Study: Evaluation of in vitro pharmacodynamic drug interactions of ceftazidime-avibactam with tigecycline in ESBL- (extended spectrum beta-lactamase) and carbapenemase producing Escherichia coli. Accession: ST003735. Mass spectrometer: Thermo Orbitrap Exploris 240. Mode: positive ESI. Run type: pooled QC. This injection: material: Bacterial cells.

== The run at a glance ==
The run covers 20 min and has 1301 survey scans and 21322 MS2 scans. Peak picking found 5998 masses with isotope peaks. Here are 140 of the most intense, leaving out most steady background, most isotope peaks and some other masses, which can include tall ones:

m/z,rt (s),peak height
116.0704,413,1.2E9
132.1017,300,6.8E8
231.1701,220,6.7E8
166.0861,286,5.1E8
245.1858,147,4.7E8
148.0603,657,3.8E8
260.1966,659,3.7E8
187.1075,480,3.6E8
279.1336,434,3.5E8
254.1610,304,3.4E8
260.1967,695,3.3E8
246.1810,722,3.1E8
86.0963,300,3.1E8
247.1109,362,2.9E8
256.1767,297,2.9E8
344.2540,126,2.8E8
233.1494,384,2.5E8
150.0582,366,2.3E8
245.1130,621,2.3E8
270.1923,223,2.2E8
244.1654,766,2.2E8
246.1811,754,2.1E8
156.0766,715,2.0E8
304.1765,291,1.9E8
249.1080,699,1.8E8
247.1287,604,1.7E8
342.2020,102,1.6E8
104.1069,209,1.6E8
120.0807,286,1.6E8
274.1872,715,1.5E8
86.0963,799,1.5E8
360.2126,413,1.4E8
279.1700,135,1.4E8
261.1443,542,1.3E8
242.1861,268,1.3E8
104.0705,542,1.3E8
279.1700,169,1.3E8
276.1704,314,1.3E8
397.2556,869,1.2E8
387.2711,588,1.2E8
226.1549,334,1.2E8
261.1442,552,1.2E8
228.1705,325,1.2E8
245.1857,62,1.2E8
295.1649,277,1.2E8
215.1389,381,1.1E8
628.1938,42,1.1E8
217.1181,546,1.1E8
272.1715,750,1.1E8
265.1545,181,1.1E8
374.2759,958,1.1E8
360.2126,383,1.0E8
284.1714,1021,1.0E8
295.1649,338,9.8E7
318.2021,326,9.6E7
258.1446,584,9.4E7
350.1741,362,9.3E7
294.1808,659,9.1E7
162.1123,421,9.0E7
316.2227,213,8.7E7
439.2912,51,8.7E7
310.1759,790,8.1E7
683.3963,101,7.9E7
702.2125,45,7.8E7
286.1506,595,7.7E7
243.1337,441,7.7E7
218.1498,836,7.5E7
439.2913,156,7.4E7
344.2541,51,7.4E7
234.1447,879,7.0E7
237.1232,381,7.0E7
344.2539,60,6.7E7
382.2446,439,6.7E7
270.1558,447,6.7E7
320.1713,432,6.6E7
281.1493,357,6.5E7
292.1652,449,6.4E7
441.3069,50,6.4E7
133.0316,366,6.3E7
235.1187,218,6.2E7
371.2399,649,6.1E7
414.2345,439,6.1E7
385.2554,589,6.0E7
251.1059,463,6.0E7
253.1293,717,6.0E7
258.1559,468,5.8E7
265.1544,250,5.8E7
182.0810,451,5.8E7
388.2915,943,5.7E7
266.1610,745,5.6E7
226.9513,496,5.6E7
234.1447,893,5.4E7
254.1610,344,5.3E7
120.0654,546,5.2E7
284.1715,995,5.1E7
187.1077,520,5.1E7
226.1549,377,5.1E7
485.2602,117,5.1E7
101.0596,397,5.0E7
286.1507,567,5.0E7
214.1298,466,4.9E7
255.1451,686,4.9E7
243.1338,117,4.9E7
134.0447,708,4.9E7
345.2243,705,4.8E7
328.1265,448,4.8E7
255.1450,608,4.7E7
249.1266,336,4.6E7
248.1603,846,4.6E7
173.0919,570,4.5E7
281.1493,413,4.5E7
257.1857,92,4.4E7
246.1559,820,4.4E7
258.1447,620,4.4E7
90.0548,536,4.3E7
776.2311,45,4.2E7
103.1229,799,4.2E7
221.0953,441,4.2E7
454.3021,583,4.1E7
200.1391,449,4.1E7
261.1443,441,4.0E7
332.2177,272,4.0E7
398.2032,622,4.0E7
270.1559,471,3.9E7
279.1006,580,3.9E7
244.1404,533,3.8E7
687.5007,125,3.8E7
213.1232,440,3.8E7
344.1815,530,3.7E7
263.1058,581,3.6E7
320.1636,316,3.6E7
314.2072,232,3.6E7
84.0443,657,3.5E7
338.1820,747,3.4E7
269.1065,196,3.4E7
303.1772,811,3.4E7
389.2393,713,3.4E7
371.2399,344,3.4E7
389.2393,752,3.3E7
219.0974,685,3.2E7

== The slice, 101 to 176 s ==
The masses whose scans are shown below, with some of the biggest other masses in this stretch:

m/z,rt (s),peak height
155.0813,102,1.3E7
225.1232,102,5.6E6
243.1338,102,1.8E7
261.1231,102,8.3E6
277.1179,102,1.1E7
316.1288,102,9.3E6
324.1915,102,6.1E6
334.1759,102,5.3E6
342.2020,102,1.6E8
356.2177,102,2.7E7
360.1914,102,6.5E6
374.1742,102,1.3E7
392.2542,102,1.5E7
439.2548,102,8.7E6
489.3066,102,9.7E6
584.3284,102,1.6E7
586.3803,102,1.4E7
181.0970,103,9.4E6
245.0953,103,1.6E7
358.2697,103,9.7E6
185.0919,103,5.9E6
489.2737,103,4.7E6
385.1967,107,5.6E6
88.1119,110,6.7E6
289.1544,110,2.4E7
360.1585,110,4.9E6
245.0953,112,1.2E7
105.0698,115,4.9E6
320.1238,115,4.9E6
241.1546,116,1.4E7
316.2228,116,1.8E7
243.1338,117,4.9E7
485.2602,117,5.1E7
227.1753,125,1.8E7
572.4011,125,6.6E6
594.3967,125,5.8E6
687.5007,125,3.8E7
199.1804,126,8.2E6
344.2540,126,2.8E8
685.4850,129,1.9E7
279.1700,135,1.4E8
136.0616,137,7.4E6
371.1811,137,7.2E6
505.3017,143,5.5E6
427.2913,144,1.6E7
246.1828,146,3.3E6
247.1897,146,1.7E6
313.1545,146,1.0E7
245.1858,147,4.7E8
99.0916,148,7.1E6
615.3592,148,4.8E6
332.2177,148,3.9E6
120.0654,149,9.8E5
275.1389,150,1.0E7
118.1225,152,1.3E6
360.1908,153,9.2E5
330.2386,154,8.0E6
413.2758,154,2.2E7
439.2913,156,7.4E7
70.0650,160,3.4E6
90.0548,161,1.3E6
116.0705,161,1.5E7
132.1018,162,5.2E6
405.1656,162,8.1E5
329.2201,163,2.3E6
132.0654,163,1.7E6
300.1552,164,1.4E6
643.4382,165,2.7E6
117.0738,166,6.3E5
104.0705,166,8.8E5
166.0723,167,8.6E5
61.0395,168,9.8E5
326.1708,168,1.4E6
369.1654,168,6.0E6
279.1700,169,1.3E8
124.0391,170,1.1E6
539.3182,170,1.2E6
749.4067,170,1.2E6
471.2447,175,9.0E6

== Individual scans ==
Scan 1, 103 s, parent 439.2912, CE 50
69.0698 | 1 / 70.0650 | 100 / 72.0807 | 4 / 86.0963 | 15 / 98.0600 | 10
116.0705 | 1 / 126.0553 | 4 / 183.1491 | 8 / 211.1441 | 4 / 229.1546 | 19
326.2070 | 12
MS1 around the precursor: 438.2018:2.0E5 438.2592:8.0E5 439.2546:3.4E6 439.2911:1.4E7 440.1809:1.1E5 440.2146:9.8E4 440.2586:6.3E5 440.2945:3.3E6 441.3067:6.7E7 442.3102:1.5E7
C22H39N4O5+; most likely C22H38N4O5 as [M+H]+. No structure assigned. Confidence 1.00.
Annotated peaks:
m/z 70.0650 C4H8N+
m/z 86.0963 C5H12N+
m/z 98.0600 C5H8NO+
m/z 183.1491 C10H19N2O+
m/z 229.1546 C11H21N2O3+
m/z 326.2070 C16H28N3O4+
Chance of each structure for C22H38N4O5 [M+H]+:
CC(C)CC(N)C(=O)N1CCCC1C(=O)N1CCCC1C(=O)NC(CC(C)C)C(=O)O, p=0.04
CCC(C)C(NC(=O)C1CCCN1C(=O)C1CCCN1C(=O)C(N)CC(C)C)C(=O)O (in silico), p=0.04
CCC(C)C(N)C(=O)N1CCCC1C(=O)N1CCCC1C(=O)NC(C(=O)O)C(C)CC (in silico), p=0.03
CCC(C)C(N)C(=O)N1CCCC1C(=O)N1CCCC1C(=O)NC(CC(C)C)C(=O)O (in silico), p=0.03
none of these, p=0.86

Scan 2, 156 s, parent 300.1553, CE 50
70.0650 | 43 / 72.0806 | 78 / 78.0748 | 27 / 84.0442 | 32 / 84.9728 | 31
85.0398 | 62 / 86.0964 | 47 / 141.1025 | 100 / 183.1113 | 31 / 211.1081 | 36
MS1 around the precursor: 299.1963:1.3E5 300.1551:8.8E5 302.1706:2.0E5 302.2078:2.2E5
Ion formula probably C13H22N3O5+. Confidence 0.59.
Annotated peaks:
m/z 70.0650 C4H8N+
m/z 72.0806 C4H10N+
m/z 84.0442 C4H6NO+
m/z 85.0398 C3H5N2O+
m/z 86.0964 C5H12N+
m/z 141.1025 C7H13N2O+
m/z 211.1081 C10H15N2O3+ (C3H7NO2 lost)

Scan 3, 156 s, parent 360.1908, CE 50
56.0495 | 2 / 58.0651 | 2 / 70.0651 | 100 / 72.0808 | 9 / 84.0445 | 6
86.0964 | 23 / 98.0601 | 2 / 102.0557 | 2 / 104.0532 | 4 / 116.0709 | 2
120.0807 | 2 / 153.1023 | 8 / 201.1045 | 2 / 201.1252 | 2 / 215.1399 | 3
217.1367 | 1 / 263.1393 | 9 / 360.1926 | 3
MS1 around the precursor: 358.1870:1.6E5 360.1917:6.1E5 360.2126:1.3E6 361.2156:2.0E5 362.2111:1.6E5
[M+H]+ of C19H25N3O4; probably Pro-Pro-Phe, O=C(O)C(Cc1ccccc1)NC(=O)C1CCCN1C(=O)C1CCCN1 or a near isomer. Confidence 0.72. The spectrum may be mixed.
Annotated peaks:
m/z 70.0651 C4H8N+
m/z 72.0808 C4H10N+
m/z 84.0445 C4H6NO+
m/z 86.0964 C5H12N+
m/z 153.1023 C8H13N2O+
m/z 263.1393 C14H19N2O3+ (C5H7NO lost)
m/z 360.1926 precursor

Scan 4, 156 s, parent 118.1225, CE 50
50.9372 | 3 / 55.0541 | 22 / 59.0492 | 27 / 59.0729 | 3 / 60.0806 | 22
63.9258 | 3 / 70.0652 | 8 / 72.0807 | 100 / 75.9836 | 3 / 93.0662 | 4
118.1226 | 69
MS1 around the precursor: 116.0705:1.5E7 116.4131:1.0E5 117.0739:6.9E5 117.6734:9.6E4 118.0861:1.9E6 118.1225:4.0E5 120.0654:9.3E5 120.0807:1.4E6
C6H16NO+; most likely C6H16NO as [M]+. No structure assigned. Confidence 0.84. The spectrum may be mixed.
Annotated peaks:
m/z 55.0541 C4H7+
m/z 59.0492 C3H7O+ (C3H9N lost)
m/z 60.0806 C3H10N+ (C3H6O lost)
m/z 70.0652 C4H8N+
m/z 72.0807 C4H10N+ (C2H6O lost)
m/z 118.1226 precursor
Chance of each structure for C6H16NO [M]+:
2-methylcholine, CC(O)C[N+](C)(C)C, p=0.44
3-hydroxypropyl(trimethyl)azanium, C[N+](C)(C)CCCO, p=0.26
none of these, p=0.30

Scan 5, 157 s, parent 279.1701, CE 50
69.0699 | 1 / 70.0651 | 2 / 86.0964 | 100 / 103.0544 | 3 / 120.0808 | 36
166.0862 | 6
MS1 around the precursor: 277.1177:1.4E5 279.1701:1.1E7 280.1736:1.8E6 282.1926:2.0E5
Tentatively H-Leu-Phe-OH, CC(C)CC(N)C(=O)NC(Cc1ccccc1)C(=O)O or a related isomer (C15H22N2O3, [M+H]+). Confidence 0.53.
Annotated peaks:
m/z 86.0964 C5H12N+
m/z 120.0808 C8H10N+
m/z 166.0862 C9H12NO2+

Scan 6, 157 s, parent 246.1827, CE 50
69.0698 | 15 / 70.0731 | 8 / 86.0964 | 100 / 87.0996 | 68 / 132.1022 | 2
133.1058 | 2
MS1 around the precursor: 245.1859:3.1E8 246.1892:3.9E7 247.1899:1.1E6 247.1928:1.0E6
By mass alone: 86.0964 C5H12N+, 69.0698 C5H9+. The spectrum may be mixed.

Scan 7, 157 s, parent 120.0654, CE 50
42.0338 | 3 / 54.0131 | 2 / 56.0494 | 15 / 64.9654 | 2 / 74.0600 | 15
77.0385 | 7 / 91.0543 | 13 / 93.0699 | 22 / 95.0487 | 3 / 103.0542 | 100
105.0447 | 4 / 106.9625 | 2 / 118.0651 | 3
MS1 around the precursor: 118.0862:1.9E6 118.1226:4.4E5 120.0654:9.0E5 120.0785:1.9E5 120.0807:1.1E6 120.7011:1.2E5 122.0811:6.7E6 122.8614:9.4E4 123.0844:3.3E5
Composition C4H10NO3+; not identified further. The spectrum may be mixed.

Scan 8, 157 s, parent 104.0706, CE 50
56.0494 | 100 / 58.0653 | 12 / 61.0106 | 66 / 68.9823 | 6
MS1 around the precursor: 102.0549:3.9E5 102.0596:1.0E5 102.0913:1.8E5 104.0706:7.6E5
C4H10NO2+; most likely C4H9NO2 as [M+H]+. No structure assigned. Confidence 0.85.
Annotated peaks:
m/z 56.0494 C3H6N+ (CH4O2 lost)
m/z 58.0653 C3H8N+ (CH2O2 lost)
Chance of each structure for C4H9NO2 [M+H]+:
(3-aminooxetan-3-yl)methanol, NC1(CO)COC1, p=0.11
none of these, p=0.89

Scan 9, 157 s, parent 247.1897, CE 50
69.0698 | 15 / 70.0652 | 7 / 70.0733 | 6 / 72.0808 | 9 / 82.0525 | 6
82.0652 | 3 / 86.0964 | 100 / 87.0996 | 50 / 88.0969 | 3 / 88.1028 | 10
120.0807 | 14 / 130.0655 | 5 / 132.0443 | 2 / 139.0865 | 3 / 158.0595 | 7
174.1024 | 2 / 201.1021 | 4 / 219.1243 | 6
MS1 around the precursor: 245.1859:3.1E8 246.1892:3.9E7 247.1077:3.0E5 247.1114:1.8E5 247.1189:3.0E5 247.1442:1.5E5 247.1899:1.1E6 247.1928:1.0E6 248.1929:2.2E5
By mass alone: 120.0807 C8H10N+, 86.0964 C5H12N+, 72.0808 C4H10N+, 70.0652 C4H8N+, 69.0698 C5H9+. The spectrum may be mixed.

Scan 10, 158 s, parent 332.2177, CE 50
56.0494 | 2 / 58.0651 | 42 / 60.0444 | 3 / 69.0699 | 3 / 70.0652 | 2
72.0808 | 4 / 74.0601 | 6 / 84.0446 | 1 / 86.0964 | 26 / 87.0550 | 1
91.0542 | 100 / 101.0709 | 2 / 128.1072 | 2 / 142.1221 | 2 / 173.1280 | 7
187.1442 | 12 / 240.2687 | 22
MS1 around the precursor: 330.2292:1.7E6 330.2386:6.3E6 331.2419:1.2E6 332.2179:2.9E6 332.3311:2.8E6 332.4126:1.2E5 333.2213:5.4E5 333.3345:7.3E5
C15H30N3O5+; most likely C15H29N3O5 as [M+H]+. No structure assigned. This scan alone may not settle the call. Confidence 0.92.
Annotated peaks:
m/z 58.0651 C3H8N+
m/z 74.0601 C3H8NO+
m/z 86.0964 C5H12N+
m/z 91.0542 C7H7+
m/z 173.1280 C8H17N2O2+
m/z 187.1442 C9H19N2O2+
Chance of each structure for C15H29N3O5 [M+H]+:
Ile-Thr-Val, CCC(C)C(N)C(=O)NC(C(=O)NC(C(=O)O)C(C)C)C(C)O, p=0.45
Leu-Thr-Val, CC(C)CC(N)C(=O)NC(C(=O)NC(C(=O)O)C(C)C)C(C)O, p=0.07
none of these, p=0.48

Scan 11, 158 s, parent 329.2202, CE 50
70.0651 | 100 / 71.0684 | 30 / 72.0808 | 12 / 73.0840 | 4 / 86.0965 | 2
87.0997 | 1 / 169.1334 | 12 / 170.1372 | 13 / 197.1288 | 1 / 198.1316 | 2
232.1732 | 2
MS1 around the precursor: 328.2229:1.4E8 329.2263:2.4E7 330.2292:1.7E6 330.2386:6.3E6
By mass alone: 169.1334 C9H17N2O+, 72.0808 C4H10N+, 70.0651 C4H8N+. The spectrum may be mixed.

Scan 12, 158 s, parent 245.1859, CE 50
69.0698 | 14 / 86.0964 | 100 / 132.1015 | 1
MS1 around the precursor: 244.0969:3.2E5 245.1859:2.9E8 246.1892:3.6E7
C12H25N2O3+; most likely C12H24N2O3 as [M+H]+. No structure assigned. Confidence 1.00.
Annotated peaks:
m/z 69.0698 C5H9+
m/z 86.0964 C5H12N+
Chance of each structure for C12H24N2O3 [M+H]+:
Isoleucylisoleucine, CCC(C)C(N)C(=O)NC(C(=O)O)C(C)CC, p=0.06
Leucylleucine, CC(C)CC(N)C(=O)NC(CC(C)C)C(=O)O, p=0.05
H-Leu-Ile-OH, CCC(C)C(NC(=O)C(N)CC(C)C)C(=O)O, p=0.05
H-Ile-Leu-OH, CCC(C)C(N)C(=O)NC(CC(C)C)C(=O)O, p=0.04
none of these, p=0.80

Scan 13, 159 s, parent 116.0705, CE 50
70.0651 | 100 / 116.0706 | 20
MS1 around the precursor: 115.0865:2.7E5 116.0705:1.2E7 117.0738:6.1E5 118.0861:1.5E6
Proline, O=C(O)C1CCCN1; C5H9NO2, [M+H]+. No standard was run. This scan alone may not settle the call. Confidence 0.90.
Annotated peaks:
m/z 70.0651 C4H8N+ pyrrolinium (proline/pyrrolidine immonium)
m/z 116.0706 precursor
Chance of each structure for C5H9NO2 [M+H]+:
Proline, O=C(O)C1CCCN1, p=0.90
none of these, p=0.10

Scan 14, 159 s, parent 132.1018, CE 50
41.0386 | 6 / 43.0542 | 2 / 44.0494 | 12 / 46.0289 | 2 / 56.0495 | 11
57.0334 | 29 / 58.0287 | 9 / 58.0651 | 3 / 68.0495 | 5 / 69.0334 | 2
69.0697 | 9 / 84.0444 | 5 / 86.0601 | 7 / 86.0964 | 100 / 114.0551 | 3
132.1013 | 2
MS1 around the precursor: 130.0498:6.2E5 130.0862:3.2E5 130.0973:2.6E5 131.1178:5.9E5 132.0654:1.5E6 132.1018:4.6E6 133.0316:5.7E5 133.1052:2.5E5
[M+H]+ of C6H13NO2; probably Leucine, CC(C)CC(N)C(=O)O or a near isomer. Confidence 0.84. Class: Carboxylic acids and derivatives.
Annotated peaks:
m/z 41.0386 C3H5+ (C3H9NO2 lost)
m/z 44.0494 C2H6N+ (C4H8O2 lost)
m/z 56.0495 C3H6N+ (C3H8O2 lost)
m/z 57.0334 C3H5O+ (C3H9NO lost)
m/z 58.0287 C2H4NO+ (C4H10O lost)
m/z 68.0495 C4H6N+
m/z 69.0697 C5H9+ (CH5NO2 lost)
m/z 84.0444 C4H6NO+
m/z 86.0601 C4H8NO+ (C2H6O lost)
m/z 86.0964 C5H12N+ (CH2O2 lost)
m/z 132.1013 precursor

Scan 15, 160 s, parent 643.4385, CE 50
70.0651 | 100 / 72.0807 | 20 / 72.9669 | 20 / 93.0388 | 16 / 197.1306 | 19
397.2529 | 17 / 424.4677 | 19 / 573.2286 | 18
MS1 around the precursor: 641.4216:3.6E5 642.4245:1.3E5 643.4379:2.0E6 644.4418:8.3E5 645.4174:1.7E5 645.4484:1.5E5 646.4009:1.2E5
By mass alone: 72.0807 C4H10N+, 70.0651 C4H8N+.

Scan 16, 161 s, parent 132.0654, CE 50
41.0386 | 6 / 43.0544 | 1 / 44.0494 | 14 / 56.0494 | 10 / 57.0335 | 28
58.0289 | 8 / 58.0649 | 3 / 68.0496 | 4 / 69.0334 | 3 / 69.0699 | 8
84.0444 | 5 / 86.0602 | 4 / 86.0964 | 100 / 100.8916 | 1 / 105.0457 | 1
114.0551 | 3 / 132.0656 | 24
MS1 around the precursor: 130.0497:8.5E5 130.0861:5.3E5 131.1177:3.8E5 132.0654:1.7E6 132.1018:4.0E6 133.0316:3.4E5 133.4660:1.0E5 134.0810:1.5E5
Composition C5H10NO3+; not identified further. Much of the strong signal is not assigned to this ion. The spectrum may be mixed.

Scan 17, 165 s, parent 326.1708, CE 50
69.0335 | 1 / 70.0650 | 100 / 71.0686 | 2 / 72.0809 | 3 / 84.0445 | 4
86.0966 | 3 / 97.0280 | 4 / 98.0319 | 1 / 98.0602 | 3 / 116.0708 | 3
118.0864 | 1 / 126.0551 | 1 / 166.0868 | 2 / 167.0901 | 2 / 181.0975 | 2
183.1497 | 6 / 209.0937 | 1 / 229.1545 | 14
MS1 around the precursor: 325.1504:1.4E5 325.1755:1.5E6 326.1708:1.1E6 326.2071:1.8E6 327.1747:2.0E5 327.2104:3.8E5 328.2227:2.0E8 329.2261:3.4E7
C15H24N3O5+; most likely C15H23N3O5 as [M+H]+. No structure assigned. Confidence 0.77. The spectrum may be mixed.
Annotated peaks:
m/z 70.0650 C4H8N+
m/z 183.1497 C10H19N2O+
m/z 229.1545 C11H21N2O3+ (C4H3NO2 lost)
Chance of each structure for C15H23N3O5 [M+H]+:
CC(C)C(NC(=O)C1CCCN1C(=O)C1CCC(=O)N1)C(=O)O (in silico), p=0.10
none of these, p=0.90

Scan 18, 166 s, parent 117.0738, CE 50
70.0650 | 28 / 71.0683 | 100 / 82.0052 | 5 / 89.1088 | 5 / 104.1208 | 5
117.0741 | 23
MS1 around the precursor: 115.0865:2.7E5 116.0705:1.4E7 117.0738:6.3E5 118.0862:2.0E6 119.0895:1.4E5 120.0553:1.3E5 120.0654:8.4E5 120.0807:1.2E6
Composition C5H10NO2+; not identified further. The selected precursor is its M+1 isotope peak.

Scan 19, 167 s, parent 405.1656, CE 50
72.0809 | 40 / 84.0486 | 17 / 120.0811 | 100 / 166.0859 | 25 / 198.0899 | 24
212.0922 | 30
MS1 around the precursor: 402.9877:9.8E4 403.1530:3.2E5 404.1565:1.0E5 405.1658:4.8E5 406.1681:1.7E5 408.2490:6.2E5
Ion formula probably C20H25N2O7+. Confidence 0.54.
Annotated peaks:
m/z 72.0809 C4H10N+
m/z 120.0811 C8H10N+
m/z 166.0859 C9H12NO2+
m/z 212.0922 C10H14NO4+

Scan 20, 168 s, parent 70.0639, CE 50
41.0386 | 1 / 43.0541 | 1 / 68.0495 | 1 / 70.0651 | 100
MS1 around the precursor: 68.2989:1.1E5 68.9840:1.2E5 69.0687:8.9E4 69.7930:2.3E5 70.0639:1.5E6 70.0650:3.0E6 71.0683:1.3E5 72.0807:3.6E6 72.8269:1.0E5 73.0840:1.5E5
Ion formula probably C4H8N+. Confidence 0.88.
Annotated peaks:
m/z 41.0386 C3H5+ (CH3N lost)
m/z 43.0541 C3H7+ (HCN lost)
m/z 70.0651 precursor

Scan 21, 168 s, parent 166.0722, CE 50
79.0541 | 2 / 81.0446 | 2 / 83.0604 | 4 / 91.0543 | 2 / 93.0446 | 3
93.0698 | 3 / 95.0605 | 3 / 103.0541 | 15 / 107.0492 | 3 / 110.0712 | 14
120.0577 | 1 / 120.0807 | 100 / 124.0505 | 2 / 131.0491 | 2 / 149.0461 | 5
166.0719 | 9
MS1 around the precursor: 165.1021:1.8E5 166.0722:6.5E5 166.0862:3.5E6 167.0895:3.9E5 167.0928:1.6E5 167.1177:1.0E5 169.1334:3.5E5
Ion formula probably C6H8N5O+. Much of the strong signal is not assigned to this ion. The spectrum may be mixed.

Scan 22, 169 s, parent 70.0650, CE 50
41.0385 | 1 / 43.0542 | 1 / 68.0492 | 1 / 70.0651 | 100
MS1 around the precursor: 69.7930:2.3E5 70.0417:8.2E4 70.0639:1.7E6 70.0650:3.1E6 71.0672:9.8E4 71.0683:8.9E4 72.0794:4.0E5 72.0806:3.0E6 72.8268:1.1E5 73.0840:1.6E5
Composition C4H8N+; not identified further. May be an in-source fragment. Confidence 0.99.
Annotated peaks:
m/z 41.0385 C3H5+ (CH3N lost)
m/z 43.0542 C3H7+ (HCN lost)
m/z 70.0651 precursor

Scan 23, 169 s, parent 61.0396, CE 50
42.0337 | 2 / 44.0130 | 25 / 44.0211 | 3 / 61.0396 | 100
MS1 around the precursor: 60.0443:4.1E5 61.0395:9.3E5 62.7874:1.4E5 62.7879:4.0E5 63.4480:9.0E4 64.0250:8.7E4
Likely Urea, NC(N)=O (CH4N2O, [M+H]+). Confidence 0.79. Class: Organic carbonic acids and derivatives.
Annotated peaks:
m/z 44.0130 CH2NO+ (NH3 lost)
m/z 61.0396 precursor
Chance of each structure for CH4N2O [M+H]+:
Urea, NC(N)=O, p=0.79
none of these, p=0.21

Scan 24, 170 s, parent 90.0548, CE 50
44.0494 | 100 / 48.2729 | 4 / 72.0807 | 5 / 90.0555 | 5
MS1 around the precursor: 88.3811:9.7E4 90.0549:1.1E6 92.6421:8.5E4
[M+H]+ of C3H7NO2; best candidate, uncertain: Alanine, CC(N)C(=O)O. Confidence 0.51. Class: Carboxylic acids and derivatives.
Annotated peaks:
m/z 44.0494 C2H6N+ (CH2O2 lost)
m/z 90.0555 precursor
Chance of each structure for C3H7NO2 [M+H]+:
Alanine, CC(N)C(=O)O, p=0.51
Sarcosine, CNCC(=O)O, p=0.13
none of these, p=0.36

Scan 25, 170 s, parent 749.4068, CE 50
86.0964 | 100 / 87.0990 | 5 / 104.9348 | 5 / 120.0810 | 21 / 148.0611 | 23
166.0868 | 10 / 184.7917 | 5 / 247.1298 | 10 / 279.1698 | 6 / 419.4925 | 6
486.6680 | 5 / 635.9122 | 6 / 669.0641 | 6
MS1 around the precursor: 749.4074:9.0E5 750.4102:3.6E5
C36H57N6O11+; most likely C36H56N6O11 as [M+H]+. No structure assigned. Confidence 0.76.
Annotated peaks:
m/z 86.0964 C5H12N+
m/z 120.0810 C8H10N+
m/z 166.0868 C9H12NO2+
m/z 247.1298 C11H15N6O+
m/z 279.1698 C15H23N2O3+

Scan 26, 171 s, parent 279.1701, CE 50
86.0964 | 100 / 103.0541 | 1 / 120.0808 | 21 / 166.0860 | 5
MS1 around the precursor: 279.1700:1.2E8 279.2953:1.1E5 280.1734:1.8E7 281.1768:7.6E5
Tentatively H-Leu-Phe-OH, CC(C)CC(N)C(=O)NC(Cc1ccccc1)C(=O)O or a related isomer (C15H22N2O3, [M+H]+). Confidence 0.53.
Annotated peaks:
m/z 86.0964 C5H12N+
m/z 120.0808 C8H10N+
m/z 166.0860 C9H12NO2+

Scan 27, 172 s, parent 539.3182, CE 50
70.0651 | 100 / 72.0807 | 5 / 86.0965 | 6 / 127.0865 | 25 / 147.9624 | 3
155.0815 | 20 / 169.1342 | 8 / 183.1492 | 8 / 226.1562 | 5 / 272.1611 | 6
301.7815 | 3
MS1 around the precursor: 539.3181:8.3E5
Tentatively CCC(C)C(NC(=O)C1CCCN1C(=O)CN)C(=O)NCC(=O)N1CCCC1C(=O)NC(C(=O)O)C(C)C or a related isomer (C25H42N6O7, [M+H]+). Confidence 0.51.
Annotated peaks:
m/z 70.0651 C4H8N+
m/z 72.0807 C4H10N+
m/z 86.0965 C5H12N+
m/z 127.0865 C6H11N2O+
m/z 155.0815 C7H11N2O2+
m/z 169.1342 C9H17N2O+
m/z 183.1492 C10H19N2O+
m/z 272.1611 C12H22N3O4+
Chance of each structure for C25H42N6O7 [M+H]+:
CCC(C)C(NC(=O)C1CCCN1C(=O)CN)C(=O)NCC(=O)N1CCCC1C(=O)NC(C(=O)O)C(C)C, p=0.17
CC(C)CC(NC(=O)C1CCCN1C(=O)CN)C(=O)NCC(=O)N1CCCC1C(=O)NC(C(=O)O)C(C)C (in silico), p=0.05
none of these, p=0.78

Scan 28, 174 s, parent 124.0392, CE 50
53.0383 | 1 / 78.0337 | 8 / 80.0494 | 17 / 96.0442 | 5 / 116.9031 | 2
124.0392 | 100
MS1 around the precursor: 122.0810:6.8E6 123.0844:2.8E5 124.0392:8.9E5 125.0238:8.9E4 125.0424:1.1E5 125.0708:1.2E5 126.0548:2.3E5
Likely nicotinic acid, O=C(O)c1cccnc1 (C6H5NO2, [M+H]+). Confidence 0.87.
Annotated peaks:
m/z 53.0383 C4H5+ (C2HNO2 lost)
m/z 78.0337 C5H4N+ (CH2O2 lost)
m/z 80.0494 C5H6N+ (CO2 lost)
m/z 96.0442 C5H6NO+ (CO lost)
m/z 124.0392 precursor
Chance of each structure for C6H5NO2 [M+H]+:
nicotinic acid, O=C(O)c1cccnc1, p=0.87
none of these, p=0.13

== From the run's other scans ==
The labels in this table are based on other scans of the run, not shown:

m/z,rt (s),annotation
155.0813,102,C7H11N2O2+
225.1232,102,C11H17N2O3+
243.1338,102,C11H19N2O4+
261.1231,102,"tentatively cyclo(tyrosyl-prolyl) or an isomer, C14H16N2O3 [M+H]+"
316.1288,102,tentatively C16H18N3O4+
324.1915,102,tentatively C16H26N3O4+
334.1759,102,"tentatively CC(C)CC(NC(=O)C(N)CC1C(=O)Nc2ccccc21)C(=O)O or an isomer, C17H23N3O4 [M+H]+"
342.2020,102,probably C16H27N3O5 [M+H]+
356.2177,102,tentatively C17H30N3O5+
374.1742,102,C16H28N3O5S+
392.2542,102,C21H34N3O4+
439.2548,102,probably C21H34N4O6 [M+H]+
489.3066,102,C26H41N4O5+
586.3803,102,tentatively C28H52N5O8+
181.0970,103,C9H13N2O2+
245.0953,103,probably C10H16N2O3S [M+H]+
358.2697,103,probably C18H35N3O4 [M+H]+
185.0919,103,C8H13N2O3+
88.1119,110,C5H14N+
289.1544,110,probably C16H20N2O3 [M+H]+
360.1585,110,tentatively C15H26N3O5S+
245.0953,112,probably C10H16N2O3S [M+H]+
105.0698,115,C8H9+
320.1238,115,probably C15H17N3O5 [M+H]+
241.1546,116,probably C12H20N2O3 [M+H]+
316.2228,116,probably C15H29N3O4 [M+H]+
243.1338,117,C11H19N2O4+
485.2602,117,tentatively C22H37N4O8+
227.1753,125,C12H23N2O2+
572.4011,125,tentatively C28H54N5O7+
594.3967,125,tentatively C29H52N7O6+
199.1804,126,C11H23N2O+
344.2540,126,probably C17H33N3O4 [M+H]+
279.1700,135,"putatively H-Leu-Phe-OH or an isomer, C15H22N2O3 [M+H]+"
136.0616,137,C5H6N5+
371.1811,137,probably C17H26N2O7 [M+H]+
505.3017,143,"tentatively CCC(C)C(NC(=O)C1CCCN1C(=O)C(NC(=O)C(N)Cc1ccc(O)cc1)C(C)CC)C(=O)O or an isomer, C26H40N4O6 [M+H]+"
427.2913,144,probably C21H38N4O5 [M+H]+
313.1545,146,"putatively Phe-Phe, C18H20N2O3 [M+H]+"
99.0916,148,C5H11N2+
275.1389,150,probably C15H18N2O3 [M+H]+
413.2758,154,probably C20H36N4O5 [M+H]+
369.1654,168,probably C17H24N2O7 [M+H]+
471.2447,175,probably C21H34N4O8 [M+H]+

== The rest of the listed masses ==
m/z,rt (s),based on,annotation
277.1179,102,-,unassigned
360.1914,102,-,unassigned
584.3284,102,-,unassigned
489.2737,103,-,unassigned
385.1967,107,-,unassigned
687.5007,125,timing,probably [2M+H]+ of the molecule that gives 344.2540 (C17H33N3O4)
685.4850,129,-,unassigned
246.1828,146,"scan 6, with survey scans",probably an isotope peak of 245.1858
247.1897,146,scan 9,unassigned
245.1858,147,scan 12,probably C12H24N2O3 [M+H]+
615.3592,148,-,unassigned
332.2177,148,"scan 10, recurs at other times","probably C15H29N3O5 [M+H]+ (perhaps background, or a peak's tail)"
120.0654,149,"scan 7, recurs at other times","probably C4H10NO3+ (the spectrum may be mixed) (perhaps background, or a peak's tail)"
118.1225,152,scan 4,probably C6H16NO [M]+ (the spectrum may be mixed)
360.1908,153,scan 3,"likely Pro-Pro-Phe or an isomer, C19H25N3O4 [M+H]+ (the spectrum may be mixed)"
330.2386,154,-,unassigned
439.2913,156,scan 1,probably C22H38N4O5 [M+H]+
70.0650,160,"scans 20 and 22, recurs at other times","tentatively C4H8N+ (perhaps background, or a peak's tail)"
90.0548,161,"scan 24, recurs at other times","tentatively Alanine, C3H7NO2 [M+H]+ (perhaps background, or a peak's tail)"
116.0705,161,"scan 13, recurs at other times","likely Proline, C5H9NO2 [M+H]+ (perhaps background, or a peak's tail)"
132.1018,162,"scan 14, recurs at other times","likely Leucine or an isomer, C6H13NO2 [M+H]+ (perhaps background, or a peak's tail)"
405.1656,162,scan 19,tentatively C20H25N2O7+
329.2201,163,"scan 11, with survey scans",probably an isotope peak of 328.2227
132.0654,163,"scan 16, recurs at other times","probably C5H10NO3+ (the spectrum may be mixed) (perhaps background, or a peak's tail)"
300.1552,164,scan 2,tentatively C13H22N3O5+
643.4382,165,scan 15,unassigned
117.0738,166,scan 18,perhaps an isotope peak of C5H10NO2+
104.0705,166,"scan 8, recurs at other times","probably C4H9NO2 [M+H]+ (perhaps background, or a peak's tail)"
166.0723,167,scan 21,tentatively C6H8N5O+ (the spectrum may be mixed)
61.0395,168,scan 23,"likely Urea, CH4N2O [M+H]+"
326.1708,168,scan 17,probably C15H23N3O5 [M+H]+ (the spectrum may be mixed)
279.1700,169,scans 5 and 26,"tentatively H-Leu-Phe-OH or an isomer, C15H22N2O3 [M+H]+"
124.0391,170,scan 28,"likely nicotinic acid, C6H5NO2 [M+H]+"
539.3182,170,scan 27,"tentatively CCC(C)C(NC(=O)C1CCCN1C(=O)CN)C(=O)NCC(=O)N1CCCC1C(=O)NC(C(=O)O)C(C)C or an isomer, C25H42N6O7 [M+H]+"
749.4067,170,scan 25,probably C36H56N6O11 [M+H]+

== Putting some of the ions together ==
- At 126 s, 2 masses probably come from one molecule, C17H33N3O4: 344.2540 [M+H]+ and 687.5007 [2M+H]+.